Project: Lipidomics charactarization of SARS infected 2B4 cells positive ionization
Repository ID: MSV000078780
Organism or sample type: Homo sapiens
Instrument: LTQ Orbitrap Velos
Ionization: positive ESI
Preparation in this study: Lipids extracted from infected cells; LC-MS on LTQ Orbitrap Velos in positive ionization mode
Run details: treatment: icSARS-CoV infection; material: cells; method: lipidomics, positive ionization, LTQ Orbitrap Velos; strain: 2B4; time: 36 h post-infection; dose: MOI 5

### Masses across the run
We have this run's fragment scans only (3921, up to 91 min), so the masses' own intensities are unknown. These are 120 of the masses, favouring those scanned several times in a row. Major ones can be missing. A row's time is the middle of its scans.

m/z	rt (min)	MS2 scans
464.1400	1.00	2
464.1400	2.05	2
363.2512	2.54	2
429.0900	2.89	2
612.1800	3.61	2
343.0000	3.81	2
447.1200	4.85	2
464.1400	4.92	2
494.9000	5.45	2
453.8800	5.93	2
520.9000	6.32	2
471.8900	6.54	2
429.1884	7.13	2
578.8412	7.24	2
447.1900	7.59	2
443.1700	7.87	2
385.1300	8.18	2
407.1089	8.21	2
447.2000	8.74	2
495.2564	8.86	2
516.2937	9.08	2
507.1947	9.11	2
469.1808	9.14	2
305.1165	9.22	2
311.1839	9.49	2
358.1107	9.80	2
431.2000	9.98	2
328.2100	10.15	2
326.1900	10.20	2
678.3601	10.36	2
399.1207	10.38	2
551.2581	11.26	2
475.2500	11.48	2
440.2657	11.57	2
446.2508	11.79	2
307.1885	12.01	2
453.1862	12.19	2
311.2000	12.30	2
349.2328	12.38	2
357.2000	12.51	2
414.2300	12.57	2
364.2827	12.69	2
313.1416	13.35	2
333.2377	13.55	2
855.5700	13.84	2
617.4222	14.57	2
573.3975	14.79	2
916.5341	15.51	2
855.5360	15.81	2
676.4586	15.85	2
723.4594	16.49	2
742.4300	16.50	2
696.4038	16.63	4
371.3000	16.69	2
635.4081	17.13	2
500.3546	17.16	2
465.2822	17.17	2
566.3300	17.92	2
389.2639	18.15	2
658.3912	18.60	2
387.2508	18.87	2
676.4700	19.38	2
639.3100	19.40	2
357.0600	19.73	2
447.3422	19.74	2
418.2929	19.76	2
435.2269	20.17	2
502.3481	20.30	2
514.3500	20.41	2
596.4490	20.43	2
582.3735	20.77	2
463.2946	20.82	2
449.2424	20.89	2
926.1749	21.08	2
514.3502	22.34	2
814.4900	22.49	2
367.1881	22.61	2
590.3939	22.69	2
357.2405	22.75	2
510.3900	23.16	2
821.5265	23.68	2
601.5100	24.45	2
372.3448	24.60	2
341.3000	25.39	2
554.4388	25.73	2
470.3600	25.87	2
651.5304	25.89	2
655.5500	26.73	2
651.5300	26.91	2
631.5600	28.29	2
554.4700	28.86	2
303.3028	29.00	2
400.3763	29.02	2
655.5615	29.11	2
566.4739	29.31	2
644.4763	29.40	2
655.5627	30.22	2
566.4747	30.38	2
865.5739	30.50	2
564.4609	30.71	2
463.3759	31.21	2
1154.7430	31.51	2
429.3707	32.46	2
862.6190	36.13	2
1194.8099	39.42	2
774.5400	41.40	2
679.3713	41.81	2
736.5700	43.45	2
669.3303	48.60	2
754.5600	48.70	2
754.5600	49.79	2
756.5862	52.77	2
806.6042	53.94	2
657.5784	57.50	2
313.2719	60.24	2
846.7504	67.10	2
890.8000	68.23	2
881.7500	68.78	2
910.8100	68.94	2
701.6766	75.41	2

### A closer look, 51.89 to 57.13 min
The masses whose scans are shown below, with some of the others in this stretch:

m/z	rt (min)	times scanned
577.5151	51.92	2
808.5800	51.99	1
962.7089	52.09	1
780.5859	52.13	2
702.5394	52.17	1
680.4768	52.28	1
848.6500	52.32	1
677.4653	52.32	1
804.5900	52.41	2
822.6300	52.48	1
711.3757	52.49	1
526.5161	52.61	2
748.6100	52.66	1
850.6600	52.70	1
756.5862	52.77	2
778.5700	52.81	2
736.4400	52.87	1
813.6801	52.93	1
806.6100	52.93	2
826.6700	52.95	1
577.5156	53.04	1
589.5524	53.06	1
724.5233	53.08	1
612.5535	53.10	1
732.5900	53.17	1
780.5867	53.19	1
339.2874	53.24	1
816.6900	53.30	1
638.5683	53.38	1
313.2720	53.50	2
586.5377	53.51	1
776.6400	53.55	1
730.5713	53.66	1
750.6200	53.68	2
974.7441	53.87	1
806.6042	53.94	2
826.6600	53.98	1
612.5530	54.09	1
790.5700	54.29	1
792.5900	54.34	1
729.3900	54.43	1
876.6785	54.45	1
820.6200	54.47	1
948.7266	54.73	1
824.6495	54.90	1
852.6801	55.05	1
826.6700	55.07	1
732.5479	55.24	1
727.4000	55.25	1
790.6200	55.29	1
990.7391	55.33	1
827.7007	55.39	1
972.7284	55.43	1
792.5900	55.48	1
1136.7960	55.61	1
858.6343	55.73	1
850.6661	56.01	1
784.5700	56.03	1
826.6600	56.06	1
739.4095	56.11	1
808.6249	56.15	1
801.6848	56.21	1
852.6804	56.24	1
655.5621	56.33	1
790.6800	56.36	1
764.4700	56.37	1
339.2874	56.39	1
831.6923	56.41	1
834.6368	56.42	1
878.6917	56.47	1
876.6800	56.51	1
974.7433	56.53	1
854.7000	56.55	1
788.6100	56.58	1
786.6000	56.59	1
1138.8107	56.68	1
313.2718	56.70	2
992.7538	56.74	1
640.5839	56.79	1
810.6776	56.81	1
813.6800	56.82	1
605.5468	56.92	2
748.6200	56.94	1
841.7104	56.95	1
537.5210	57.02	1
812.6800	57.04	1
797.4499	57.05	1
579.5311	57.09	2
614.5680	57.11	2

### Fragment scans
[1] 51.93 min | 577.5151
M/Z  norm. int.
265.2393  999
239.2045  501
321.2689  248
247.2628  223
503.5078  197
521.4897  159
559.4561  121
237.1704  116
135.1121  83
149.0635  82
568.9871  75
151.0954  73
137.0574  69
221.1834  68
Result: Composition C37H69O4+; not identified further. A better scan would help confirm this.

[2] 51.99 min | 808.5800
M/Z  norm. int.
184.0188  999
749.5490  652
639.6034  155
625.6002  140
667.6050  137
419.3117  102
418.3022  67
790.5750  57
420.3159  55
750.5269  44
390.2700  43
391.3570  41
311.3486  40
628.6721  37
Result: Best ion formula, uncertain: C46H83NO8P+. A better scan would help confirm this.

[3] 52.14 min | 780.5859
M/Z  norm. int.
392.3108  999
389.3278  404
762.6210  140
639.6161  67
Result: Best ion formula, uncertain: C45H83NO7P+. A better scan would help confirm this.

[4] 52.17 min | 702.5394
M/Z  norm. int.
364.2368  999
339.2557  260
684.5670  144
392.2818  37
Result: Composition C39H77NO7P+; not identified further. Estimated probability 0.95. Likely class: Glycerophospholipids. A better scan would help confirm this.

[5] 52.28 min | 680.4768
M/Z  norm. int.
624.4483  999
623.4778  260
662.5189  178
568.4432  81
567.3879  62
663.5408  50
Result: Best ion formula, uncertain: C42H67NO4P+. This ion alone may not settle the call.

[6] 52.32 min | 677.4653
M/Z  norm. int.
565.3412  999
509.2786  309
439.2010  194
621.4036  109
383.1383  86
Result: Best ion formula, uncertain: C43H66O4P+. Estimated probability 0.52.
Fragment ions:
- 383.1383 = C22H24O4P+
- 439.2010 = C26H32O4P+
- 509.2786 = C31H42O4P+ loss of C12H24
- 565.3412 = C35H50O4P+ loss of C8H16
- 621.4036 = C39H58O4P+ loss of C4H8

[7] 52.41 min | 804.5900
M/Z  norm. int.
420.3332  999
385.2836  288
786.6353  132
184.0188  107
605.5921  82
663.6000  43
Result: Composition C47H83NO7P+; not identified further. A better scan would help confirm this. Estimated probability 0.98.
Fragment ions:
- 385.2836 = C22H42O3P+

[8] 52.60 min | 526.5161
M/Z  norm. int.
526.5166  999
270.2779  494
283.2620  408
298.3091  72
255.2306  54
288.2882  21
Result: Composition C33H68NO3+; not identified further. Estimated probability 0.98.
Fragment ions:
- 255.2306 = C16H31O2+
- 270.2779 = C17H36NO+
- 283.2620 = C18H35O2+
- 288.2882 = C17H38NO2+
- 298.3091 = C19H40NO+
- 526.5166 = precursor

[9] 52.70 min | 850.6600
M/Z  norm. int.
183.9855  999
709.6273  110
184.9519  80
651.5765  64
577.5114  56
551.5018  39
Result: Best ion formula, uncertain: C50H93NO7P+. A better scan would help confirm this. Much of the strong signal is not assigned to this ion.

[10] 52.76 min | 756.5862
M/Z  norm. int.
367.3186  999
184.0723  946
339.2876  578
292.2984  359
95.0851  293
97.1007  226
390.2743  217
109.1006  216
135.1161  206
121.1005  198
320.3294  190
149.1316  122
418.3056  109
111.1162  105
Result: Composition C43H83NO7P+; not identified further. Estimated probability 0.99.
Fragment ions:
- 95.0851 = C7H11+
- 97.1007 = C7H13+
- 109.1006 = C8H13+
- 111.1162 = C8H15+
- 121.1005 = C9H13+
- 135.1161 = C10H15+
- 149.1316 = C11H17+
- 184.0723 = C5H15NO4P+
- 292.2984 = C20H38N+
- 320.3294 = C22H42N+
- 339.2876 = C21H39O3+
- 367.3186 = C23H43O3+
- 390.2743 = C20H41NO4P+
- 418.3056 = C22H45NO4P+

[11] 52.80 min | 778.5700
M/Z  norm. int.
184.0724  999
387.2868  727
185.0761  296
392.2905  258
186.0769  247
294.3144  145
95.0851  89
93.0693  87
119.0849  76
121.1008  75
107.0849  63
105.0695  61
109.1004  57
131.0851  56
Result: Composition C45H81NO7P+; not identified further. A better scan would help confirm this. Estimated probability 0.93.
Fragment ions:
- 93.0693 = C7H9+
- 95.0851 = C7H11+
- 105.0695 = C8H9+
- 107.0849 = C8H11+
- 109.1004 = C8H13+
- 119.0849 = C9H11+
- 121.1008 = C9H13+
- 131.0851 = C10H11+
- 184.0724 = C5H15NO4P+
- 294.3144 = C20H40N+
- 387.2868 = C25H39O3+
- 392.2905 = C20H43NO4P+

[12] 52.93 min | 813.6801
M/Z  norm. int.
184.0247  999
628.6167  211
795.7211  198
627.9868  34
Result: Best ion formula, uncertain: C47H94N2O6P+. A better scan would help confirm this.

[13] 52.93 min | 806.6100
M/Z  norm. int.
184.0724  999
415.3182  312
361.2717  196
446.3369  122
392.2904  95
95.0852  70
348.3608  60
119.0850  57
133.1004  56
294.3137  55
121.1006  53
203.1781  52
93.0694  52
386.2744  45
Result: Small ions: 133.1004 C10H13+, 121.1006 C9H13+, 119.0850 C9H11+, 95.0852 C7H11+, 93.0694 C7H9+. No formula scored well. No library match.

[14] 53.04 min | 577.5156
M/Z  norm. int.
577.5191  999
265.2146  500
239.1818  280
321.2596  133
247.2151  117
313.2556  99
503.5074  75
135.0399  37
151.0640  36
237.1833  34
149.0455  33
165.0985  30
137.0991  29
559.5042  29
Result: Best ion formula, uncertain: C37H69O4+.

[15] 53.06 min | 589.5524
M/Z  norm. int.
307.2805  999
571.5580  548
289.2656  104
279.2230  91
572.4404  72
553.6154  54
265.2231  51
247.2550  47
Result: Composition C39H73O3+; not identified further. A better scan would help confirm this. Much of the strong signal is not assigned to this ion.

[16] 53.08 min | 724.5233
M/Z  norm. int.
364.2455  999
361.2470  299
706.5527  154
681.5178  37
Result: Best ion formula, uncertain: C41H75NO7P+. A better scan would help confirm this. Estimated probability 0.80.
Fragment ions:
- 361.2470 = C19H38O4P+
- 364.2455 = C21H34NO4+

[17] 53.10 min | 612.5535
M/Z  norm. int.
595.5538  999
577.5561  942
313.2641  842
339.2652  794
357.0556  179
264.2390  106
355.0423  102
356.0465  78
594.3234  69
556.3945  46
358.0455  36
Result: Composition C37H74NO5+; not identified further. A better scan would help confirm this.

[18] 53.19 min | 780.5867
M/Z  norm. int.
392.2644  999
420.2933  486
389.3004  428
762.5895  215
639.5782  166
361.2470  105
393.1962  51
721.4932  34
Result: Best ion formula, uncertain: C45H83NO7P+. A better scan would help confirm this.

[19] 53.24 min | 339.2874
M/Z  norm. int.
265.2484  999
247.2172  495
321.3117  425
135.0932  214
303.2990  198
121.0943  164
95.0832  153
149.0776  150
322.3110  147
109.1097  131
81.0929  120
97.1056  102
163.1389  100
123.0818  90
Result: Composition C21H39O3+; not identified further. A better scan would help confirm this. Much of the strong signal is not assigned to this ion.

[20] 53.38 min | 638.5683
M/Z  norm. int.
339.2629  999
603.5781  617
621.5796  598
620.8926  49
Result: Best ion formula, uncertain: C39H76NO5+. A better scan would help confirm this. Much of the strong signal is not assigned to this ion.

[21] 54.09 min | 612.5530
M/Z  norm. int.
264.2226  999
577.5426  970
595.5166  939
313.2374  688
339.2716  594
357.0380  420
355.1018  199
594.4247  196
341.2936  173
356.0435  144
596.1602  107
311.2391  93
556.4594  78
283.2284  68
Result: Best ion formula, uncertain: C37H74NO5+.

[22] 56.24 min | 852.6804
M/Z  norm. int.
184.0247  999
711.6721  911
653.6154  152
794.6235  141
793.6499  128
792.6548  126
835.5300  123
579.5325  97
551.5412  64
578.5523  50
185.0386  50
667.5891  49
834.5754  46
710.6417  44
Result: Best ion formula, uncertain: C50H95NO7P+. A better scan would help confirm this.

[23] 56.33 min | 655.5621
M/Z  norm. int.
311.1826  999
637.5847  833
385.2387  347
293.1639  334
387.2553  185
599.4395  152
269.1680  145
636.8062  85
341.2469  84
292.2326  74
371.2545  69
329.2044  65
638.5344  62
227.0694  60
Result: Best ion formula, uncertain: C43H75O4+. A better scan would help confirm this. Much of the strong signal is not assigned to this ion.

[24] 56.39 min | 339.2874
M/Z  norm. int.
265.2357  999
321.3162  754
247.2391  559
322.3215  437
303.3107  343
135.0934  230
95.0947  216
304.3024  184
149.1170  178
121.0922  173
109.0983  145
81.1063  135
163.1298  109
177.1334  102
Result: Best ion formula, uncertain: C21H39O3+. A better scan would help confirm this. Much of the strong signal is not assigned to this ion.

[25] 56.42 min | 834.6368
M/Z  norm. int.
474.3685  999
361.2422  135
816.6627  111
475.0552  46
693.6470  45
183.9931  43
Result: Best ion formula, uncertain: C49H89NO7P+. A better scan would help confirm this. Estimated probability 0.55.
Fragment ions:
- 474.3685 = C26H53NO4P+

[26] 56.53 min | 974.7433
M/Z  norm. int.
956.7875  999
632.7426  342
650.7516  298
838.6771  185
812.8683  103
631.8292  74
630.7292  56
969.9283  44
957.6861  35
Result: Best ion formula, uncertain: C54H104NO13+. A better scan would help confirm this. Much of the strong signal is not assigned to this ion.

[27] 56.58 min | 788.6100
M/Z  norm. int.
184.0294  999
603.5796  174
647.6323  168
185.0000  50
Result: Best ion formula, uncertain: C44H87NO8P+. A better scan would help confirm this. Estimated probability 0.67.
Fragment ions:
- 603.5796 = C37H80O3P+ loss of C7H7NO5
- 647.6323 = C43H83O3+ loss of CH4NO5P

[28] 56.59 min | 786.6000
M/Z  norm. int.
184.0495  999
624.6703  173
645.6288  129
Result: Best ion formula, uncertain: C44H85NO8P+. A better scan would help confirm this. Estimated probability 0.65.

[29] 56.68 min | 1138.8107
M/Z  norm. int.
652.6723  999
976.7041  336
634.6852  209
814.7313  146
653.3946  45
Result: Likely formula C60H115NO18 ([M+H]+, ion C60H116NO18+). A better scan would help confirm this. Estimated probability 0.72.
Fragment ions:
- 634.6852 = C43H88NO+
- 652.6723 = C46H86N+
- 976.7041 = C53H100O15+•
Possible structures for C60H115NO18 [M+H]+ (probability):
- Gb3Cer d18:0/24:0, CCCCCCCCCCCCCCCCCCCCCCCC(=O)NC(COC1OC(CO)C(OC2OC(CO)C(OC3OC(CO)C(O)C(O)C3O)C(O)C2O)C(O)C1O)C(O)CCCCCCCCCCCCCCC: 0.12
- iGb3Cer d18:0/24:0, CCCCCCCCCCCCCCCCCCCCCCCC(=O)NC(COC1OC(CO)C(OC2OC(CO)C(O)C(OC3OC(CO)C(O)C(O)C3O)C2O)C(O)C1O)C(O)CCCCCCCCCCCCCCC: 0.05
- other: 0.83

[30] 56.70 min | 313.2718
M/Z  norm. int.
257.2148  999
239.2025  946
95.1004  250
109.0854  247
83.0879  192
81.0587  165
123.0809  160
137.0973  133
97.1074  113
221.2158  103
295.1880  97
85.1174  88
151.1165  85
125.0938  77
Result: Best ion formula, uncertain: C19H37O3+. A better scan would help confirm this. Much of the strong signal is not assigned to this ion.

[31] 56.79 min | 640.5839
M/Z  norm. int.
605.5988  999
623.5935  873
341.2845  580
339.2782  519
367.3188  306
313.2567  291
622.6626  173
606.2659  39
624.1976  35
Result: Best ion formula, uncertain: C39H78NO5+. A better scan would help confirm this. Much of the strong signal is not assigned to this ion.

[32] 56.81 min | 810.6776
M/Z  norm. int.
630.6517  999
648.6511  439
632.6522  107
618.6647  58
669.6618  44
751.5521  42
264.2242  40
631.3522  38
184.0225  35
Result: Likely formula C48H91NO8 ([M+H]+, ion C48H92NO8+). A better scan would help confirm this. Estimated probability 0.92.
Fragment ions:
- 630.6517 = C43H84NO+ loss of C5H8O7
- 648.6511 = C47H84+•

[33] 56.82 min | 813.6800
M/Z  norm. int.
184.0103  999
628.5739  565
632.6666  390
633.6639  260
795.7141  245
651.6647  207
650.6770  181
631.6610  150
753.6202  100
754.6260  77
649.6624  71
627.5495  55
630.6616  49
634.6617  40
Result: Best ion formula, uncertain: C47H94N2O6P+. A better scan would help confirm this. Estimated probability 0.80.
Fragment ions:
- 628.5739 = C38H79NO3P+ loss of C9H15NO3
- 632.6666 = C43H86NO+ loss of C4H8NO5P
- 633.6639 = C42H85N2O+ loss of C5H9O5P
- 650.6770 = C43H88NO2+ loss of C4H6NO4P

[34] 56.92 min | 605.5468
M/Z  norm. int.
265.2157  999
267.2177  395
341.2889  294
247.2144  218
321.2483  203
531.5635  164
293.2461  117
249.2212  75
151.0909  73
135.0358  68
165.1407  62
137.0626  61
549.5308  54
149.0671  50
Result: Best ion formula, uncertain: C39H73O4+.

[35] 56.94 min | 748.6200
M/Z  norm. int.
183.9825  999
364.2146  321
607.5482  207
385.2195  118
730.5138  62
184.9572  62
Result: Best ion formula, uncertain: C42H87NO7P+. A better scan would help confirm this. Much of the strong signal is not assigned to this ion.

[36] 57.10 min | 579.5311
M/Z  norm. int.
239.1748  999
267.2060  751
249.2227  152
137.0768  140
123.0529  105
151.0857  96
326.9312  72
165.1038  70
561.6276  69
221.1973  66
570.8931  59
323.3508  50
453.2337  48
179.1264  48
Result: Composition C37H71O4+; not identified further. A better scan would help confirm this.

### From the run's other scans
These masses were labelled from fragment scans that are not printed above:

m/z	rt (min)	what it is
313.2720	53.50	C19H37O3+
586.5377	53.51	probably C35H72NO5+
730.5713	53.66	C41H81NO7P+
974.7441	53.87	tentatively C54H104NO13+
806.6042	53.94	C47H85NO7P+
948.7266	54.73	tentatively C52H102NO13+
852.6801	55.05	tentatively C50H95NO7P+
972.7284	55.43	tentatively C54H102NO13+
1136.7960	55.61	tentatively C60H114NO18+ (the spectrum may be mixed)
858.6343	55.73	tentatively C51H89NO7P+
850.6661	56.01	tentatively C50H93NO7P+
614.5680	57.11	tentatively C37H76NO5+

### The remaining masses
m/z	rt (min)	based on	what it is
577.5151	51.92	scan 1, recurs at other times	probably C37H69O4+ (perhaps background, or a peak's tail)
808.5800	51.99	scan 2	tentatively C46H83NO8P+
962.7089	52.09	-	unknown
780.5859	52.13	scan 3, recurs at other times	tentatively C45H83NO7P+ (perhaps background, or a peak's tail)
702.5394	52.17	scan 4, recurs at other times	probably C39H77NO7P+ (perhaps background, or a peak's tail)
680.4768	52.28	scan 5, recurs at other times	tentatively C42H67NO4P+ (perhaps background, or a peak's tail)
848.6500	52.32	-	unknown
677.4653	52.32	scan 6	tentatively C43H66O4P+
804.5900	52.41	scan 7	probably C47H83NO7P+
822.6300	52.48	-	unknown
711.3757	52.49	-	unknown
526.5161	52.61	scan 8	C33H68NO3+
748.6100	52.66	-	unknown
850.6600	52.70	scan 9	tentatively C50H93NO7P+ (the spectrum may be mixed)
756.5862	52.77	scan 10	C43H83NO7P+
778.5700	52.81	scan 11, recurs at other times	probably C45H81NO7P+ (perhaps background, or a peak's tail)
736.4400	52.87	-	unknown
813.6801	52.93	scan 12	tentatively C47H94N2O6P+
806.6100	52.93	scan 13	unknown
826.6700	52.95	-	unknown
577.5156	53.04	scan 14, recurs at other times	tentatively C37H69O4+ (perhaps background, or a peak's tail)
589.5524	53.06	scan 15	probably C39H73O3+ (the spectrum may be mixed)
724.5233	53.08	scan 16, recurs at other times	tentatively C41H75NO7P+ (perhaps background, or a peak's tail)
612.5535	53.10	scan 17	probably C37H74NO5+
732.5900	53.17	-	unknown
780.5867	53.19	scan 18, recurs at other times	tentatively C45H83NO7P+ (perhaps background, or a peak's tail)
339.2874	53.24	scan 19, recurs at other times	probably C21H39O3+ (the spectrum may be mixed) (perhaps background, or a peak's tail)
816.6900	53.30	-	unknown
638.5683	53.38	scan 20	tentatively C39H76NO5+ (the spectrum may be mixed)
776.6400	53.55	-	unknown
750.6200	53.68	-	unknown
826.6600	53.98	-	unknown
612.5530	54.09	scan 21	tentatively C37H74NO5+
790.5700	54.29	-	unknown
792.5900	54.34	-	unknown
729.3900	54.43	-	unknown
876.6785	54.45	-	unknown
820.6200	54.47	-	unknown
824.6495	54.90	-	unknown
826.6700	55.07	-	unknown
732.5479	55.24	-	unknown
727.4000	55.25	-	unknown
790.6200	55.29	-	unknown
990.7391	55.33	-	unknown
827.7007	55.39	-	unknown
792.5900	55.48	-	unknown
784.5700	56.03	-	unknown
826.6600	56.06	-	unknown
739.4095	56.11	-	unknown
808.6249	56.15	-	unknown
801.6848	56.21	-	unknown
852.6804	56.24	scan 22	tentatively C50H95NO7P+
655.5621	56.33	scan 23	tentatively C43H75O4+ (the spectrum may be mixed)
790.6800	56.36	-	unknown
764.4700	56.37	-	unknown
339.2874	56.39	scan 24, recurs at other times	tentatively C21H39O3+ (the spectrum may be mixed) (perhaps background, or a peak's tail)
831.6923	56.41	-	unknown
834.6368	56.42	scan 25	tentatively C49H89NO7P+
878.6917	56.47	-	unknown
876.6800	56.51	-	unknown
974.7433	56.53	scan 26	tentatively C54H104NO13+ (the spectrum may be mixed)
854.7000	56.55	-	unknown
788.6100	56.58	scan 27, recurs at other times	tentatively C44H87NO8P+ (perhaps background, or a peak's tail)
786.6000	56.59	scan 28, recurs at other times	tentatively C44H85NO8P+ (perhaps background, or a peak's tail)
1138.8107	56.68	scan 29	probably C60H115NO18 [M+H]+
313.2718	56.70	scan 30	tentatively C19H37O3+ (the spectrum may be mixed)
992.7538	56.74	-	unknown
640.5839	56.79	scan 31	tentatively C39H78NO5+ (the spectrum may be mixed)
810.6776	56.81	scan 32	probably C48H91NO8 [M+H]+
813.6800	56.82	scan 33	tentatively C47H94N2O6P+
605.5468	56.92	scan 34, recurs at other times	tentatively C39H73O4+ (perhaps background, or a peak's tail)
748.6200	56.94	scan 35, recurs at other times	tentatively C42H87NO7P+ (the spectrum may be mixed) (perhaps background, or a peak's tail)
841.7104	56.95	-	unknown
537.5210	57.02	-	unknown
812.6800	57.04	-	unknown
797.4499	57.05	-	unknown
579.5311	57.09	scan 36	probably C37H71O4+